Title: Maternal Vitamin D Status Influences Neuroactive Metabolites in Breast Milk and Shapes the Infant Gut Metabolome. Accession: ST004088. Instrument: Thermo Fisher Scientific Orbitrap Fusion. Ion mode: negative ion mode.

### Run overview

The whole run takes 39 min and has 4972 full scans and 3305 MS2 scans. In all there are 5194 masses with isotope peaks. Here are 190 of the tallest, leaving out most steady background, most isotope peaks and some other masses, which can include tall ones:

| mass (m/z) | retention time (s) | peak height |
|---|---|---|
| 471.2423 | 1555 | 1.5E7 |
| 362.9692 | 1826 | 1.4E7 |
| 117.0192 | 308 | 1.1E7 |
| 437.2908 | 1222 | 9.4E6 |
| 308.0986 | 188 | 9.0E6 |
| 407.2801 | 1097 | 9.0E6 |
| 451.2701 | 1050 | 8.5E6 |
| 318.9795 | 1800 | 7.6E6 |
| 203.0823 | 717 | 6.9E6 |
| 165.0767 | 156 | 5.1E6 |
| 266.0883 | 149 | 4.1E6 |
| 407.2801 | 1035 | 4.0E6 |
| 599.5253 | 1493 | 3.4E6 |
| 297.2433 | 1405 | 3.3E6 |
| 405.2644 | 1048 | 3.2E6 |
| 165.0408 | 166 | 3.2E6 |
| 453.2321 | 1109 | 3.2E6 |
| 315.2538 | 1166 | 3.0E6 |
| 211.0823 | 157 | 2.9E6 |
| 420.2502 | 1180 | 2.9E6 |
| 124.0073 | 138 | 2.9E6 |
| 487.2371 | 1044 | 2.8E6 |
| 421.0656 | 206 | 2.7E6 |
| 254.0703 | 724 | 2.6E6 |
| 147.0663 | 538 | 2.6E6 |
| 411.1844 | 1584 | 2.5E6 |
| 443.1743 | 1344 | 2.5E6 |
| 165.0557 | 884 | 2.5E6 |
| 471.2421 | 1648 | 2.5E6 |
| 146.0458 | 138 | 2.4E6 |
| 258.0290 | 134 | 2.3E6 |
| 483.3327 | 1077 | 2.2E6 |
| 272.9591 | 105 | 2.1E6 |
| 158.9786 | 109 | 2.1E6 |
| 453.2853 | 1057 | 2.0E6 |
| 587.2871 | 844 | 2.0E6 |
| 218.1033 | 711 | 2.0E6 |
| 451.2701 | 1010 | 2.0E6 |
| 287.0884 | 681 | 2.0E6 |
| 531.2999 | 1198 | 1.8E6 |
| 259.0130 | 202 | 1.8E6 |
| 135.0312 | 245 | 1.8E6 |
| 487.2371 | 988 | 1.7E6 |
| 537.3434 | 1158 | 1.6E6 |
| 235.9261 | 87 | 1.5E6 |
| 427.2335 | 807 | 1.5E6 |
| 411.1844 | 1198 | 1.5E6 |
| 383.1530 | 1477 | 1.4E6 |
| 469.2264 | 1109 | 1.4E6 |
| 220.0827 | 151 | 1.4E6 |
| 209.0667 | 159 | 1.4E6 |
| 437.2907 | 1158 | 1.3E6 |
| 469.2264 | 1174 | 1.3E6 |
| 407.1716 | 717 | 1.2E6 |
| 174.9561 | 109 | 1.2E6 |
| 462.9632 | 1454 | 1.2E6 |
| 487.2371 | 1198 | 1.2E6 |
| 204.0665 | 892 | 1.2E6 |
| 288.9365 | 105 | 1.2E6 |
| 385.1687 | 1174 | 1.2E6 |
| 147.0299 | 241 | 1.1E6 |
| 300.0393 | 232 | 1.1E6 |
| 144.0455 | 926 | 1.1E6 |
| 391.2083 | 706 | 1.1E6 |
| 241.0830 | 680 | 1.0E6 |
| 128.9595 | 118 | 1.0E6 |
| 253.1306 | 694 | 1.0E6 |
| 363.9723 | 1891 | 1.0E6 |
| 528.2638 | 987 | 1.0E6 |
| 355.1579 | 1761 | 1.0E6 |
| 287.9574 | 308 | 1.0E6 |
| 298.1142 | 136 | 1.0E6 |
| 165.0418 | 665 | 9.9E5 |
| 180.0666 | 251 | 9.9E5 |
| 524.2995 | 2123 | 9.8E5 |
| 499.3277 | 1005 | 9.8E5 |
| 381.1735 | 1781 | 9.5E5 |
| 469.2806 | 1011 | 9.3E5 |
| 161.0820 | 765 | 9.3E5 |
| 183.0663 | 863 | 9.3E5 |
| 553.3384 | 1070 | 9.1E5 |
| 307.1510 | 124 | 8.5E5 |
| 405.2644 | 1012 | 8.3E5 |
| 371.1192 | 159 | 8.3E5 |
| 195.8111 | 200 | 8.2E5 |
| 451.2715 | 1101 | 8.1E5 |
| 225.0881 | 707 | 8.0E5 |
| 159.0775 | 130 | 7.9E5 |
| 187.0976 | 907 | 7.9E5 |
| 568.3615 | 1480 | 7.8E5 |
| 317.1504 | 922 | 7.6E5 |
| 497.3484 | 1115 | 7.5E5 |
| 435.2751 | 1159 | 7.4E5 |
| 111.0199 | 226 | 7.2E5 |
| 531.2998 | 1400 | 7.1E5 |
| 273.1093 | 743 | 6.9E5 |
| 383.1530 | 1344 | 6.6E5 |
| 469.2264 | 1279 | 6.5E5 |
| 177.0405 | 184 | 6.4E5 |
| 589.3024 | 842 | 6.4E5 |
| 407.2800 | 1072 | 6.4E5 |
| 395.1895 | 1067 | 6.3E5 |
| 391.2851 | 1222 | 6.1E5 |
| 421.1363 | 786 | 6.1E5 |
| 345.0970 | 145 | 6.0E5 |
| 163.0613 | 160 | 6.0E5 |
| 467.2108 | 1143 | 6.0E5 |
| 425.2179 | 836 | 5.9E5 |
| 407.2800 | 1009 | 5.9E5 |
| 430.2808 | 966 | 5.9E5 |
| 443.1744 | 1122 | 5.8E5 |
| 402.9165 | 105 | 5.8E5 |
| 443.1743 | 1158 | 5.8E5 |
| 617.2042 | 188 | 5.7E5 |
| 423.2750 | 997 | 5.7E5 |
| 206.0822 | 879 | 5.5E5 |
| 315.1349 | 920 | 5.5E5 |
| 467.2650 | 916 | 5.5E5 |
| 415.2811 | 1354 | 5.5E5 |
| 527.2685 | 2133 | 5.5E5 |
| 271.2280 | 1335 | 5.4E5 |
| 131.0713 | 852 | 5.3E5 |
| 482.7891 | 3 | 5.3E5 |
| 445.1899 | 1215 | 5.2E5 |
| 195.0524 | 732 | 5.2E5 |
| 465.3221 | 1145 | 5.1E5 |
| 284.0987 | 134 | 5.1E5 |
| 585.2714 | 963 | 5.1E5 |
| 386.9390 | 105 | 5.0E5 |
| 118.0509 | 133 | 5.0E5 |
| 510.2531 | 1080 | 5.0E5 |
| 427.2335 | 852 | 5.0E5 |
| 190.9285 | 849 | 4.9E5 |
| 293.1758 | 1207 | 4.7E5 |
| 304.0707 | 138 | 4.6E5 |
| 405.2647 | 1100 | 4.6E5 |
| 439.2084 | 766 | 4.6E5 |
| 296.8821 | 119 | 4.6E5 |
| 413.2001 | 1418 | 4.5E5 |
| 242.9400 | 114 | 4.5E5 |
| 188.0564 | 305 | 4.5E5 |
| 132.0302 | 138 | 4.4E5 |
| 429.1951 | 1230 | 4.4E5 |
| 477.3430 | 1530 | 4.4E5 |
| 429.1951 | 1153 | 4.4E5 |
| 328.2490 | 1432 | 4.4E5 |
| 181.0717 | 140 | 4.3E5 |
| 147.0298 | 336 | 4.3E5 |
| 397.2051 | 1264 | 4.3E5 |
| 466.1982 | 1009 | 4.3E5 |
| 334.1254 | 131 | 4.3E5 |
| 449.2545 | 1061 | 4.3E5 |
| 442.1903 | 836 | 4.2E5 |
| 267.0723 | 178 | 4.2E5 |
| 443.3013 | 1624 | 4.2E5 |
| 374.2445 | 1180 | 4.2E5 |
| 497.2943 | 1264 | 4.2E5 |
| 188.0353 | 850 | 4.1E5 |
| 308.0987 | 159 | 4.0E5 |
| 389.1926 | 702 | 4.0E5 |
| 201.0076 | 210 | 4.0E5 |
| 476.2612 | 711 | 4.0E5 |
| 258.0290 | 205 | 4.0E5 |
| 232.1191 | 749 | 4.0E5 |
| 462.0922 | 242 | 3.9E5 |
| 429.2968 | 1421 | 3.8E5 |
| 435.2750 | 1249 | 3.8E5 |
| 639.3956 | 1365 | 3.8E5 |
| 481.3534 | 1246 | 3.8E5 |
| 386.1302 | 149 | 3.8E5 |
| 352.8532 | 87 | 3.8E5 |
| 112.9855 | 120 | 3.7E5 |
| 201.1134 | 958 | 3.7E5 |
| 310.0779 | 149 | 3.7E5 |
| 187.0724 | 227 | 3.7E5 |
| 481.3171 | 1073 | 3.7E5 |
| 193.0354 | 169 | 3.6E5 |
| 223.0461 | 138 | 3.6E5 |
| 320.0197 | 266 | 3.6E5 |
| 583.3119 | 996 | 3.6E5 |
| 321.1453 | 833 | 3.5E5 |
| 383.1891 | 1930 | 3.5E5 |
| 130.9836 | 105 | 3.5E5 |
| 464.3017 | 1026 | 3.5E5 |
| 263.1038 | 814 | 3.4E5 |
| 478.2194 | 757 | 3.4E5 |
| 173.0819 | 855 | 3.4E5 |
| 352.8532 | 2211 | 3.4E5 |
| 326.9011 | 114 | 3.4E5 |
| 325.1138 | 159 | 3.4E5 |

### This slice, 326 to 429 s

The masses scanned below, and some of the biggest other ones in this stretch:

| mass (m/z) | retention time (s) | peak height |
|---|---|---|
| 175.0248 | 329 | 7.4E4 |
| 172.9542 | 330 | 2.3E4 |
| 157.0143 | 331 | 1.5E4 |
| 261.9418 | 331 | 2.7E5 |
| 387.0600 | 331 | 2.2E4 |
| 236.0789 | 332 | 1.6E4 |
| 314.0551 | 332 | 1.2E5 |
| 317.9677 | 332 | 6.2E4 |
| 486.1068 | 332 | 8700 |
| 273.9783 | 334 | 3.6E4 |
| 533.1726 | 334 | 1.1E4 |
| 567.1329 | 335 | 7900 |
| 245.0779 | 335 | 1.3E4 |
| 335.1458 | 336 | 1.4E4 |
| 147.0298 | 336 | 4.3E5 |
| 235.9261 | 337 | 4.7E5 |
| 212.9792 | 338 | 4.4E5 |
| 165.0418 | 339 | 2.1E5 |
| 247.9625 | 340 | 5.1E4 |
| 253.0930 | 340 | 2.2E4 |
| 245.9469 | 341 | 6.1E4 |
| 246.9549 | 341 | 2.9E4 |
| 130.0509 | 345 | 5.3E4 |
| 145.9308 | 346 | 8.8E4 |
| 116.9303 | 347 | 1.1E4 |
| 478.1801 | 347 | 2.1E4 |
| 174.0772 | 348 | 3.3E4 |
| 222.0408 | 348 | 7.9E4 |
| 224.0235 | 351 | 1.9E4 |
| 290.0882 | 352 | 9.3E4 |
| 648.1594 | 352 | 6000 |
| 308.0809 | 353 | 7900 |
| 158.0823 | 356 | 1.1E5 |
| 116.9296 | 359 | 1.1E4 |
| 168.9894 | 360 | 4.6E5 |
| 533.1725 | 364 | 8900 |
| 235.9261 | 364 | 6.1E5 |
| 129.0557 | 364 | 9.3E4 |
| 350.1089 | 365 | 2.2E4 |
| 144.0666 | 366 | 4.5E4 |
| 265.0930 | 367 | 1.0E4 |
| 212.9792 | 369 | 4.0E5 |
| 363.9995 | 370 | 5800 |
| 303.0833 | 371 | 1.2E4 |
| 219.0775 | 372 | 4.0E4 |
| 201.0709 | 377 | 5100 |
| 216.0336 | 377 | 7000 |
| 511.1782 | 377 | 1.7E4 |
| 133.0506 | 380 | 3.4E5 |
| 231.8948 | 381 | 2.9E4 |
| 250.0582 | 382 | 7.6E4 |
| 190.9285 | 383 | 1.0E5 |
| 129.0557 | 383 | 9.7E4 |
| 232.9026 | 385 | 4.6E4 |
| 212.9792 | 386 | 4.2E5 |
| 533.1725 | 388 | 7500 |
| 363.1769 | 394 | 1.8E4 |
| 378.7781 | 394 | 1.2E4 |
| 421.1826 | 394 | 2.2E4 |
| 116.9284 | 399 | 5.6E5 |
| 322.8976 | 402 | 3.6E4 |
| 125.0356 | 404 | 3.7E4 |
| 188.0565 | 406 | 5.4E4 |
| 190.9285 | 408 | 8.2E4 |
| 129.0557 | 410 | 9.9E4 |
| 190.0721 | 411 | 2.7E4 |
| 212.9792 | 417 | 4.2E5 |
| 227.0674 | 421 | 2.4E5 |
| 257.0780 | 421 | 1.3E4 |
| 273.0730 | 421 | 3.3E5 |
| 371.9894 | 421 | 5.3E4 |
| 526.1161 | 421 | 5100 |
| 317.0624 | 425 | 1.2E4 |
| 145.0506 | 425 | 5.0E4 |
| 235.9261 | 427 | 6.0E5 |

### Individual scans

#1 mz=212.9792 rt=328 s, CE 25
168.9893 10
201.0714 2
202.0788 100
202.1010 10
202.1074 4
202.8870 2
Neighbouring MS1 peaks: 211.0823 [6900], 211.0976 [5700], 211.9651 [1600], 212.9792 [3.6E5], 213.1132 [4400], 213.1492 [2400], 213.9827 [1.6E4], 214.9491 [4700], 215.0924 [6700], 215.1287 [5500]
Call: Ion formula C4F7O2-; adduct and structure open. Some main peaks are unassigned, so the spectrum may be mixed.

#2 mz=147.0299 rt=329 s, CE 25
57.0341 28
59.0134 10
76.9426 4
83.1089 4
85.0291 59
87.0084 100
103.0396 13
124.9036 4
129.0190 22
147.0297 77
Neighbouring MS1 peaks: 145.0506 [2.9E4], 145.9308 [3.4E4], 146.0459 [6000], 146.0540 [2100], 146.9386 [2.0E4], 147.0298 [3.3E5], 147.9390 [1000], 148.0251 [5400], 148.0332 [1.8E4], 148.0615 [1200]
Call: Ion formula C5H7O5-; adduct and structure open. Confidence 1.00.
Peak assignments:
- 147.0297: C5H7O5- (precursor)
- 129.0190: C5H5O4- loss of H2O
- 103.0396: C4H7O3- loss of CO2
- 87.0084: C3H3O3- loss of C2H4O2
- 85.0291: C4H5O2- loss of CH2O3
- 59.0134: C2H3O2- loss of C3H4O3
- 57.0341: C3H5O- loss of C2H2O4

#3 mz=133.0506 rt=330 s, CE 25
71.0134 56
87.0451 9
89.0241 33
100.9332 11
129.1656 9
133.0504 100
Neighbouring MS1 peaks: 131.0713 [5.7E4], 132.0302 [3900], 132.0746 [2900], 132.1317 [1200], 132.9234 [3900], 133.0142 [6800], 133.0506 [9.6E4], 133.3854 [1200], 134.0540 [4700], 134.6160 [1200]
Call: Ion formula C5H9O4-; adduct and structure open. Confidence 0.96.
Peak assignments:
- 133.0504: C5H9O4- (precursor)
- 89.0241: C3H5O3- loss of C2H4O
- 87.0451: C4H7O2- loss of CH2O2
- 71.0134: C3H3O2- loss of C2H6O2

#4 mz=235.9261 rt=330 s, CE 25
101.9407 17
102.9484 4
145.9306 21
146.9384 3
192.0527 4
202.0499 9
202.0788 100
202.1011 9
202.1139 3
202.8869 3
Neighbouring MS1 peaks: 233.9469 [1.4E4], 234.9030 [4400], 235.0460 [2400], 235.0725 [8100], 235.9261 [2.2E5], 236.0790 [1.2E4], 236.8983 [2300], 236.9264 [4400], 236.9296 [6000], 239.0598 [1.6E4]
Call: Likely inorganic or metal-containing ion. Confidence 0.80.

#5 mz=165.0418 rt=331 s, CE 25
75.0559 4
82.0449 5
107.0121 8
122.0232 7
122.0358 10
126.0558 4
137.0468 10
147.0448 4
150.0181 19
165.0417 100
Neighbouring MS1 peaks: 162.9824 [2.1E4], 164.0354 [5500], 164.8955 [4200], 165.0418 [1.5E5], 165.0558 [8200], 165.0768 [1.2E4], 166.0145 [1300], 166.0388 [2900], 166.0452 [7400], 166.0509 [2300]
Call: C6H5N4O2-; most likely C6H6N4O2 as [M-H]-. No structure assigned. Confidence 0.93. Likely class: Imidazopyrimidines.
Peak assignments:
- 165.0417: C6H5N4O2- (precursor)
- 137.0468: C5H5N4O- loss of CO
- 122.0358: C5H4N3O- loss of HNCO
- 122.0232: C4H2N4O-•
- 107.0121: C4HN3O-•
Ranked candidates for C6H6N4O2 [M-H]-:
- 1-methyl-7,9-dihydropurine-6,8-dione, Cn1cnc2[nH]c(=O)[nH]c2c1=O 14%
- 3-methyl-7,9-dihydropurine-6,8-dione, Cn1cnc(=O)c2[nH]c(=O)[nH]c21 9%
- 7-methyl-3,9-dihydropurine-2,8-dione, Cn1c(=O)[nH]c2[nH]c(=O)ncc21 6%
- 9-methyl-6,7,8,9-tetrahydro-1H-purine-6,8-dione, Cn1c(=O)[nH]c2c(=O)[nH]cnc21 4%
- not listed 67%

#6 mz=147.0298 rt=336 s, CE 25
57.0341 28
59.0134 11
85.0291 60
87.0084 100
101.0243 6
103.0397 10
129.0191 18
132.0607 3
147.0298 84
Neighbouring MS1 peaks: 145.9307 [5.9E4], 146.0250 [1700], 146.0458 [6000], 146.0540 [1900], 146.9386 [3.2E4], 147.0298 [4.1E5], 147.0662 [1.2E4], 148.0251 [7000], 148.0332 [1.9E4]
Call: Ion formula C5H7O5-; adduct and structure open. Confidence 1.00.
Peak assignments:
- 147.0298: C5H7O5- (precursor)
- 129.0191: C5H5O4- loss of H2O
- 103.0397: C4H7O3- loss of CO2
- 101.0243: C4H5O3- loss of CH2O2
- 87.0084: C3H3O3- loss of C2H4O2
- 85.0291: C4H5O2- loss of CH2O3
- 59.0134: C2H3O2- loss of C3H4O3
- 57.0341: C3H5O- loss of C2H2O4

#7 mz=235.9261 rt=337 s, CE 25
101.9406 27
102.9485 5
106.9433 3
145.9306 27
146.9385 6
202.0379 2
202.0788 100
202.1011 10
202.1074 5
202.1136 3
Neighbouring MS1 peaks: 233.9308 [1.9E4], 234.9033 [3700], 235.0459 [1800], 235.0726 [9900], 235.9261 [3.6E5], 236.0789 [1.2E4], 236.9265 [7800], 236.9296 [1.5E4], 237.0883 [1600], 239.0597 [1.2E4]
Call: Likely inorganic or metal-containing ion. Confidence 0.80.

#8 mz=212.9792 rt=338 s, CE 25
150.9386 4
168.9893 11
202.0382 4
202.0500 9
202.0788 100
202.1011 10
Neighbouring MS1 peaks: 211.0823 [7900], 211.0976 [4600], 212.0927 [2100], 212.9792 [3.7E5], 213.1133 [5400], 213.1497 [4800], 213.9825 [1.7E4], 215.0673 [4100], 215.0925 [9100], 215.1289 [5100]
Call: Ion formula C4F7O2-; adduct and structure open. Some main peaks are unassigned, so the spectrum may be mixed.

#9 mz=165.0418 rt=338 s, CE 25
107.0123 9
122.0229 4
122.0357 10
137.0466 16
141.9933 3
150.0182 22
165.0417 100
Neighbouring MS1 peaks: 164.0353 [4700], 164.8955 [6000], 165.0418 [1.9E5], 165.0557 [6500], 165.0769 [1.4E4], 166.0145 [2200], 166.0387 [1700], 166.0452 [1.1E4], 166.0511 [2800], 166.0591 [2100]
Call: C6H5N4O2-; most likely C6H6N4O2 as [M-H]-. No structure assigned. Confidence 0.97. Likely class: Imidazopyrimidines.
Peak assignments:
- 165.0417: C6H5N4O2- (precursor)
- 137.0466: C5H5N4O- loss of CO
- 122.0357: C5H4N3O- loss of HNCO
- 122.0229: C4H2N4O-•
- 107.0123: C4HN3O-•
Ranked candidates for C6H6N4O2 [M-H]-:
- 1-methyl-7,9-dihydropurine-6,8-dione, Cn1cnc2[nH]c(=O)[nH]c2c1=O 14%
- 3-methyl-7,9-dihydropurine-6,8-dione, Cn1cnc(=O)c2[nH]c(=O)[nH]c21 9%
- 7-methyl-3,9-dihydropurine-2,8-dione, Cn1c(=O)[nH]c2[nH]c(=O)ncc21 6%
- 9-methyl-6,7,8,9-tetrahydro-1H-purine-6,8-dione, Cn1c(=O)[nH]c2c(=O)[nH]cnc21 4%
- not listed 67%

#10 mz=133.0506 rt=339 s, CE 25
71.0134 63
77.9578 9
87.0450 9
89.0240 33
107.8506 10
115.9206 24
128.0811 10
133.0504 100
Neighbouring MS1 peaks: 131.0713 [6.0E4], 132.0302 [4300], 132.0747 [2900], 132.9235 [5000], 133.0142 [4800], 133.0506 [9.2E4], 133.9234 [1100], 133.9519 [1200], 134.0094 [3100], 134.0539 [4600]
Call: Ion formula C5H9O4-; adduct and structure open. Confidence 0.96.
Peak assignments:
- 133.0504: C5H9O4- (precursor)
- 89.0240: C3H5O3- loss of C2H4O
- 87.0450: C4H7O2- loss of CH2O2
- 71.0134: C3H3O2- loss of C2H6O2

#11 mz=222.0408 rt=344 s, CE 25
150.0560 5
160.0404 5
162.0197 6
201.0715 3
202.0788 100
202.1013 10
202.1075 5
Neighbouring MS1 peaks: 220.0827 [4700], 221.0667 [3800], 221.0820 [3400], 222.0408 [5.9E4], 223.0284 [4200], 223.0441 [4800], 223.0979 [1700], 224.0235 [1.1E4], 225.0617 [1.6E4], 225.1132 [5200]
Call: C10H8NO5-; most likely C10H9NO5 as [M-H]-. No structure assigned. Some main peaks are unassigned, so the spectrum may be mixed.

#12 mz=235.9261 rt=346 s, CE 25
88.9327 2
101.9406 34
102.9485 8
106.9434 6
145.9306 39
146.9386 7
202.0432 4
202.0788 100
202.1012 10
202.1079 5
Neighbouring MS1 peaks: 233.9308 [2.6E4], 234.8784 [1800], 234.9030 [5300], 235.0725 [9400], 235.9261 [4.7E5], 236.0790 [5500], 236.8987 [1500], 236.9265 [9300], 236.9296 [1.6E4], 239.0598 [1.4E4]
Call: Likely inorganic or metal-containing ion. Confidence 0.80.

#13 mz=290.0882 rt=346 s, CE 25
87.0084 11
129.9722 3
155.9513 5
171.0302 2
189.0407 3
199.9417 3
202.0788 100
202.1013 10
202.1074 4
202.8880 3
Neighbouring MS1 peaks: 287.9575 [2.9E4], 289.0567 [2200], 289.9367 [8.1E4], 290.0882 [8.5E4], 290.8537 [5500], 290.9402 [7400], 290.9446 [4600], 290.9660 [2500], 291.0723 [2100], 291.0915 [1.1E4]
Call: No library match. No confident formula. The spectrum may be mixed.

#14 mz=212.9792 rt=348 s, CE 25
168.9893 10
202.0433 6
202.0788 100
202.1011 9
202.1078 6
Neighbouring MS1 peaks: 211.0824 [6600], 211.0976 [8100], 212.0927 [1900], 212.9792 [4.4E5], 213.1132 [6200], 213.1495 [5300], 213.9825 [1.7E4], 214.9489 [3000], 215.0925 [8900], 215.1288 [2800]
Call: Ion formula C4F7O2-; adduct and structure open. Some main peaks are unassigned, so the spectrum may be mixed.

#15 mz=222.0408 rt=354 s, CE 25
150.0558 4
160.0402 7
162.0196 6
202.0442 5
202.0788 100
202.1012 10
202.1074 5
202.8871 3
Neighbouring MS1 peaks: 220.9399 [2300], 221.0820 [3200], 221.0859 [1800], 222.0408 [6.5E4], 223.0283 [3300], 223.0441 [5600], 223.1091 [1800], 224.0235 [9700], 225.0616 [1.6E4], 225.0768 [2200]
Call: C10H8NO5-; most likely C10H9NO5 as [M-H]-. No structure assigned. Some main peaks are unassigned, so the spectrum may be mixed.

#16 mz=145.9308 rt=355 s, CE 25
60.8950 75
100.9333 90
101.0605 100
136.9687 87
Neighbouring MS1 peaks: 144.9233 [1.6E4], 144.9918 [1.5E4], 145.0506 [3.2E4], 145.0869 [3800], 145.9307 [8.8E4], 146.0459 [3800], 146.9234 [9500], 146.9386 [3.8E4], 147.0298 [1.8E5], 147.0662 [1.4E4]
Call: Likely inorganic or metal-containing ion. Confidence 0.65.

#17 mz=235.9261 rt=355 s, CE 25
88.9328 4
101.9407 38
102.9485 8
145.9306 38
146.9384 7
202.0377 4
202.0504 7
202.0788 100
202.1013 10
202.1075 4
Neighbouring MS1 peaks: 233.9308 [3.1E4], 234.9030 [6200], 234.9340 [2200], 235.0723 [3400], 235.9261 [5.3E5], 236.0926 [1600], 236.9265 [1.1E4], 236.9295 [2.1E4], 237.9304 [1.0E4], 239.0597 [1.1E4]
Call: Likely inorganic or metal-containing ion. Confidence 0.80.

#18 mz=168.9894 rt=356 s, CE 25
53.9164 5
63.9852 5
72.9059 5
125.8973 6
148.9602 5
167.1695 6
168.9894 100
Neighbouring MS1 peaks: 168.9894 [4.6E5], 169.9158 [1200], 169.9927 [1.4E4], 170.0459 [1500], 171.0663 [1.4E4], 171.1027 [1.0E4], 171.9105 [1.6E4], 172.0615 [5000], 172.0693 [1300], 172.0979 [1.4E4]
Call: Likely inorganic or metal-containing ion. Confidence 0.65.

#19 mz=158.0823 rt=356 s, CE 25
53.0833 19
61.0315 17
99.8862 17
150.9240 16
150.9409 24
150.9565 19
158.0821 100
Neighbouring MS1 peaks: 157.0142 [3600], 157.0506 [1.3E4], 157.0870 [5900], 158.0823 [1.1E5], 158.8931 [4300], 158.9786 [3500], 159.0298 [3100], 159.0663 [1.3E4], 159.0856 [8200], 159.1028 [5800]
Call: C7H12NO3-; most likely C7H13NO3 as [M-H]-. No structure assigned. Some main peaks are unassigned, so the spectrum may be mixed.

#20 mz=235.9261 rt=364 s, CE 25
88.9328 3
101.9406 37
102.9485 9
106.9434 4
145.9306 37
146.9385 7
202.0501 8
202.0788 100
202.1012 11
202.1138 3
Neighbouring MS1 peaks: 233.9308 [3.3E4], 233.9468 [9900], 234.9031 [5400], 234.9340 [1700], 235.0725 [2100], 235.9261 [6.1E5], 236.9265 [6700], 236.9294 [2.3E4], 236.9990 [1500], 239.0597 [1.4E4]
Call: Likely inorganic or metal-containing ion. Confidence 0.80.

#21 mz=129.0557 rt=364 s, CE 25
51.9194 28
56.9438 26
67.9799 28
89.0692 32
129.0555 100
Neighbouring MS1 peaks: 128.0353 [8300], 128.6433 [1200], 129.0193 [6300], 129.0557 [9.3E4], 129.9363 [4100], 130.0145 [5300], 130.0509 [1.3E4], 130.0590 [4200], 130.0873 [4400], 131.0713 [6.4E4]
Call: Ion formula C6H9O3-; adduct and structure open. Some main peaks are unassigned, so the spectrum may be mixed.

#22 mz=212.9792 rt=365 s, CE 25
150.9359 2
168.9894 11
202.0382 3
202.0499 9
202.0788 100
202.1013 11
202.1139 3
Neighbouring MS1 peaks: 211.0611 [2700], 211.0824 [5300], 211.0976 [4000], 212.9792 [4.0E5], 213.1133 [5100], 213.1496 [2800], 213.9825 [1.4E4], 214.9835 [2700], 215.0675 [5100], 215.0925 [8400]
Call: Ion formula C4F7O2-; adduct and structure open. Some main peaks are unassigned, so the spectrum may be mixed.

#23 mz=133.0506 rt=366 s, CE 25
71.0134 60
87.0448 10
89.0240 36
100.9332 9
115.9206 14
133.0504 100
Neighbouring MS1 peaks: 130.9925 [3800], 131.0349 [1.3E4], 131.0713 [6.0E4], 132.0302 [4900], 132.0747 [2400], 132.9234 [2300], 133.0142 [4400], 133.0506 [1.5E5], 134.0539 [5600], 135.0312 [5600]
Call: Ion formula C5H9O4-; adduct and structure open. Confidence 0.96.
Peak assignments:
- 133.0504: C5H9O4- (precursor)
- 89.0240: C3H5O3- loss of C2H4O
- 87.0448: C4H7O2- loss of CH2O2
- 71.0134: C3H3O2- loss of C2H6O2

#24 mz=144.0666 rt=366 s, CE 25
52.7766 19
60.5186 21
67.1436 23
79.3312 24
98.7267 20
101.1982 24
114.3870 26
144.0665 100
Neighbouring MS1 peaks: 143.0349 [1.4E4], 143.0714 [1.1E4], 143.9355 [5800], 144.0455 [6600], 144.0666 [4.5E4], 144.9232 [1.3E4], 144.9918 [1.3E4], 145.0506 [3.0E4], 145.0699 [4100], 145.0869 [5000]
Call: Best ion formula, uncertain: C6H10NO3-. This scan alone may not settle the call.

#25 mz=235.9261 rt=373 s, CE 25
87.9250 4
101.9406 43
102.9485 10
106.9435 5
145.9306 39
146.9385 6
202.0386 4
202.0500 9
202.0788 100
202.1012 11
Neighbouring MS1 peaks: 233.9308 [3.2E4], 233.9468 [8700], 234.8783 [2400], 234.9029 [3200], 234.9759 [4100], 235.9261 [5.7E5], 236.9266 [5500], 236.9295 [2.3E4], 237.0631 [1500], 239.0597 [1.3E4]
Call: Likely inorganic or metal-containing ion. Confidence 0.80.

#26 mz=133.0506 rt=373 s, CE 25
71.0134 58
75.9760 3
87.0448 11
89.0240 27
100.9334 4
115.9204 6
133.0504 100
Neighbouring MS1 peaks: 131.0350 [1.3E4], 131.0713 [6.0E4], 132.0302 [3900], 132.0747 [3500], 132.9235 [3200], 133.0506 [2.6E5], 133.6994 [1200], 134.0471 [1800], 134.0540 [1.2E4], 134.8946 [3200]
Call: Ion formula C5H9O4-; adduct and structure open. Confidence 0.96.
Peak assignments:
- 133.0504: C5H9O4- (precursor)
- 89.0240: C3H5O3- loss of C2H4O
- 87.0448: C4H7O2- loss of CH2O2
- 71.0134: C3H3O2- loss of C2H6O2

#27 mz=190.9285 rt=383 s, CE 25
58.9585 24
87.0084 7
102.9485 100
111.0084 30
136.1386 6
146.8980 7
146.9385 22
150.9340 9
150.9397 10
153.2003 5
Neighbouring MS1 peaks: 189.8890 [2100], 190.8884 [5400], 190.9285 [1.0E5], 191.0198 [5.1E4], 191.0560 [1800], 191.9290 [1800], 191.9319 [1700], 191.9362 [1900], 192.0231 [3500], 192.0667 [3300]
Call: Likely inorganic or metal-containing ion. Confidence 0.80.

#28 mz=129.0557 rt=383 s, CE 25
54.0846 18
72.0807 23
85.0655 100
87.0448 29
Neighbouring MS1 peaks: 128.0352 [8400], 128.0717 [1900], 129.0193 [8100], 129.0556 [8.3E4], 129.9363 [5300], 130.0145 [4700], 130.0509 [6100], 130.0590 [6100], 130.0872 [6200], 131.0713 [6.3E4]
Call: C6H9O3-; most likely C6H10O3 as [M-H]-. No structure assigned. Confidence 0.95.
Peak assignments:
- 87.0448: C4H7O2- loss of C2H2O
- 85.0655: C5H9O- loss of CO2
Ranked candidates for C6H10O3 [M-H]-:
- 4-hydroxyhex-2-enoic acid, CCC(O)C=CC(=O)O 5%
- 3-Oxohexanoic acid, CCCC(=O)CC(=O)O 5%
- not listed 90%

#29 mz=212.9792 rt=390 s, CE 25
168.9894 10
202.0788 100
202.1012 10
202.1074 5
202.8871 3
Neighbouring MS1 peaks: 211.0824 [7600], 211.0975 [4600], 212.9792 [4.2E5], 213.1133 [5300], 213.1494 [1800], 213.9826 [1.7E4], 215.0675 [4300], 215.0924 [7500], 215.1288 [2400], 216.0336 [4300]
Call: Ion formula C4F7O2-; adduct and structure open. Some main peaks are unassigned, so the spectrum may be mixed.

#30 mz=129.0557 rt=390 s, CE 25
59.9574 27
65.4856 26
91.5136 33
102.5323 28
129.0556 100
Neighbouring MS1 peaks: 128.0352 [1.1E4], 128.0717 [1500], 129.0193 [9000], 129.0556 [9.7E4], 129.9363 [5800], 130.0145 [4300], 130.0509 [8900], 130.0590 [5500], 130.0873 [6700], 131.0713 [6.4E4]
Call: Ion formula C6H9O3-; adduct and structure open. This scan alone may not settle the call. Some main peaks are unassigned, so the spectrum may be mixed.

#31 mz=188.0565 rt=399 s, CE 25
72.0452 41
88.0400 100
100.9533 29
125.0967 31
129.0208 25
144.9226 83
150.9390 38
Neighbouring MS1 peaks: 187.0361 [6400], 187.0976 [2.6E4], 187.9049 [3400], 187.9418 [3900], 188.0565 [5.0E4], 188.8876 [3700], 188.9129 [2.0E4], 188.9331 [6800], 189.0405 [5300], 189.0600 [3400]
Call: Ion formula C7H10NO5-; adduct and structure open. Some main peaks are unassigned, so the spectrum may be mixed.

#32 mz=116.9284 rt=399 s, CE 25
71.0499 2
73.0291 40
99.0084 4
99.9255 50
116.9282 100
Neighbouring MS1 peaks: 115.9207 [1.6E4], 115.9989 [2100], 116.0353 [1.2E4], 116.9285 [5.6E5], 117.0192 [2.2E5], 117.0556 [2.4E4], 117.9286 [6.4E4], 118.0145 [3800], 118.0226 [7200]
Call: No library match. No confident formula.

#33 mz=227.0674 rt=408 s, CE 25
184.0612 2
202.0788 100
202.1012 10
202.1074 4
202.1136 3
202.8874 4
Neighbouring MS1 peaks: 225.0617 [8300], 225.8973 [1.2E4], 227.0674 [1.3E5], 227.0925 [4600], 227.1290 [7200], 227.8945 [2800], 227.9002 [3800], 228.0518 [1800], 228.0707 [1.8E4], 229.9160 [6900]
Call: Best ion formula, uncertain: C9H11N2O5-. Some main peaks are unassigned, so the spectrum may be mixed.

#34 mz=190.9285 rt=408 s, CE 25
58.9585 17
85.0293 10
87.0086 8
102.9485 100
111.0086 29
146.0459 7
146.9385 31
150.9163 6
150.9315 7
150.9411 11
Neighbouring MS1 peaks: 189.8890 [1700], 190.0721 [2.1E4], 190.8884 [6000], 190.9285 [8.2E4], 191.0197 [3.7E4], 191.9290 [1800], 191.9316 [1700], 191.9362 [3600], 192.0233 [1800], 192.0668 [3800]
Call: Likely inorganic or metal-containing ion. Confidence 0.80.

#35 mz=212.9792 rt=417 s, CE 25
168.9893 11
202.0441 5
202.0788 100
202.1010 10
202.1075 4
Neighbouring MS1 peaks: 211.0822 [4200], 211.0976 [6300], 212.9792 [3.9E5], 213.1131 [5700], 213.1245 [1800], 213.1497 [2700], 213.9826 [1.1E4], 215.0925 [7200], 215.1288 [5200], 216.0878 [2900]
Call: Ion formula C4F7O2-; adduct and structure open. Some main peaks are unassigned, so the spectrum may be mixed.

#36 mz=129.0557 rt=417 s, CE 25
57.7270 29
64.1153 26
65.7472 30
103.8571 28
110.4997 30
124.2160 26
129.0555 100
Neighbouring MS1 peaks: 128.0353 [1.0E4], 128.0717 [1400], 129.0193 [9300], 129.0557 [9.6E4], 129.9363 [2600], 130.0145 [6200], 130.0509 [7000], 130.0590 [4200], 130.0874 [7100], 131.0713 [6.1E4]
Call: Ion formula C6H9O3-; adduct and structure open. This scan alone may not settle the call. Some main peaks are unassigned, so the spectrum may be mixed.

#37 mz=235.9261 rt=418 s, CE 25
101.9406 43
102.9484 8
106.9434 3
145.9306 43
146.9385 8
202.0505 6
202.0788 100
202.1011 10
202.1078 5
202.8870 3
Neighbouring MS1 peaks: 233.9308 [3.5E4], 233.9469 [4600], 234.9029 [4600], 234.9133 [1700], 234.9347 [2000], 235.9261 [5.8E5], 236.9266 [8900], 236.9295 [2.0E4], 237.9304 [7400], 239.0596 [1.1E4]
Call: Likely inorganic or metal-containing ion. Confidence 0.80.

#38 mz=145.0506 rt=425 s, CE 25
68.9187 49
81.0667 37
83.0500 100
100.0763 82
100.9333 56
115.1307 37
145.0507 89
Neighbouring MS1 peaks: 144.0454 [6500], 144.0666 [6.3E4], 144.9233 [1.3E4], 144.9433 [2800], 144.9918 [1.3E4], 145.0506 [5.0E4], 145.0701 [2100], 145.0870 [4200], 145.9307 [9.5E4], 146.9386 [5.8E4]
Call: Ion formula C6H9O4-; adduct and structure open.

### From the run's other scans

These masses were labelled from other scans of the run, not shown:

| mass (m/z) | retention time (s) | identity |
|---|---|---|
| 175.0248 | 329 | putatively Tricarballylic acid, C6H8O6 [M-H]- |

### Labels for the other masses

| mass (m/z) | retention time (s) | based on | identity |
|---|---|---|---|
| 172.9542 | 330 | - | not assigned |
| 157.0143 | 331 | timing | probably [M-H-H2O]- of the molecule that gives 175.0248 (putatively Tricarballylic acid) |
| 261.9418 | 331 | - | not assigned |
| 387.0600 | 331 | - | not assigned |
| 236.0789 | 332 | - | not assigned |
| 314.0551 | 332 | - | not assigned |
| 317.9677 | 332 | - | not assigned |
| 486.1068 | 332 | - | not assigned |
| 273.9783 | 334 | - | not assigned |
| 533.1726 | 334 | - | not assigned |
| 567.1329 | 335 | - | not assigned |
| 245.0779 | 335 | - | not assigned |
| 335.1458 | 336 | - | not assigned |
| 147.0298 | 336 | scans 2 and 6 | C5H7O5- |
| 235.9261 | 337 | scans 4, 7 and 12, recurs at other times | probably an inorganic or metal-containing ion (perhaps background, or a peak's tail) |
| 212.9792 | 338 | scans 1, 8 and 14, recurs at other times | probably C4F7O2- (the spectrum may be mixed) (perhaps background, or a peak's tail) |
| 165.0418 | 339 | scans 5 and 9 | probably C6H6N4O2 [M-H]- |
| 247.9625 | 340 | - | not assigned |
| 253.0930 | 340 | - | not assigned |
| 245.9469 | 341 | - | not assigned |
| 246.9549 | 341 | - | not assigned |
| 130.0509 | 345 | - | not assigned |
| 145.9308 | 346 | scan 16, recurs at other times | probably an inorganic or metal-containing ion (perhaps background, or a peak's tail) |
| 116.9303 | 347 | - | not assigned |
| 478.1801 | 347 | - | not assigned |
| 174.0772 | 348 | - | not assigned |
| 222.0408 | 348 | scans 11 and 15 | probably C10H9NO5 [M-H]- (the spectrum may be mixed) |
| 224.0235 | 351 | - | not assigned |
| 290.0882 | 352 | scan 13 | not assigned |
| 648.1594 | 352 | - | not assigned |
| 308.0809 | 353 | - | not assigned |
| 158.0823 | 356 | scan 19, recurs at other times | probably C7H13NO3 [M-H]- (the spectrum may be mixed) (perhaps background, or a peak's tail) |
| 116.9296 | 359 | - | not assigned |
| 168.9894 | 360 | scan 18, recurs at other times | probably an inorganic or metal-containing ion (perhaps background, or a peak's tail) |
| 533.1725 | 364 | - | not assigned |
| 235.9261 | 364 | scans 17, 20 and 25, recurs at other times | probably an inorganic or metal-containing ion (perhaps background, or a peak's tail) |
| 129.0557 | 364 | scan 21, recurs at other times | probably C6H9O3- (the spectrum may be mixed) (perhaps background, or a peak's tail) |
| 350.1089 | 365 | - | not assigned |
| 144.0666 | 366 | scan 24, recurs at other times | tentatively C6H10NO3- (perhaps background, or a peak's tail) |
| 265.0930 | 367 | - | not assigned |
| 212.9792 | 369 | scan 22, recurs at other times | probably C4F7O2- (the spectrum may be mixed) (perhaps background, or a peak's tail) |
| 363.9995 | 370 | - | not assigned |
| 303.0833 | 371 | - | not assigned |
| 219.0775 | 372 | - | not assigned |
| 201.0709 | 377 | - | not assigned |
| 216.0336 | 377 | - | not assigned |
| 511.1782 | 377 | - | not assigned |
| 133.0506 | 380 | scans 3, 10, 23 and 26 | C5H9O4- |
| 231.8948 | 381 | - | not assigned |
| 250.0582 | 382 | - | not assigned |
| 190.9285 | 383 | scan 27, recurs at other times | probably an inorganic or metal-containing ion (perhaps background, or a peak's tail) |
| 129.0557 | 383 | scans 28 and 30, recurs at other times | probably C6H10O3 [M-H]- (perhaps background, or a peak's tail) |
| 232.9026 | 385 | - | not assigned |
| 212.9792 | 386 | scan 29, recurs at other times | probably C4F7O2- (the spectrum may be mixed) (perhaps background, or a peak's tail) |
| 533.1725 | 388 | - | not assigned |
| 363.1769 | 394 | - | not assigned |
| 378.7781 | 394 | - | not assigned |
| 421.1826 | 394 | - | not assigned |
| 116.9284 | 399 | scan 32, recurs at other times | not assigned (perhaps background, or a peak's tail) |
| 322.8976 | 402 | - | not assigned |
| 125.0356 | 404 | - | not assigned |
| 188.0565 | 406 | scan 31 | probably C7H10NO5- (the spectrum may be mixed) |
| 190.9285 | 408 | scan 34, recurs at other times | probably an inorganic or metal-containing ion (perhaps background, or a peak's tail) |
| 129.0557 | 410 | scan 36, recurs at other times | probably C6H9O3- (the spectrum may be mixed) (perhaps background, or a peak's tail) |
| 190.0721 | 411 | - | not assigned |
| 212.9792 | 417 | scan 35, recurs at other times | probably C4F7O2- (the spectrum may be mixed) (perhaps background, or a peak's tail) |
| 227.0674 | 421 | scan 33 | tentatively C9H11N2O5- (the spectrum may be mixed) |
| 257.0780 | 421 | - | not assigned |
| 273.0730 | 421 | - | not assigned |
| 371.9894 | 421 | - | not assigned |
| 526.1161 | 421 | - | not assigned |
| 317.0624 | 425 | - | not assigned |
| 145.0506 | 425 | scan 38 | probably C6H9O4- |
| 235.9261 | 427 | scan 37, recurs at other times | probably an inorganic or metal-containing ion (perhaps background, or a peak's tail) |

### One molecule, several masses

- At 329 s, 2 masses probably come from one molecule, putatively Tricarballylic acid (C6H8O6): 175.0248 [M-H]- and 157.0143 [M-H-H2O]-.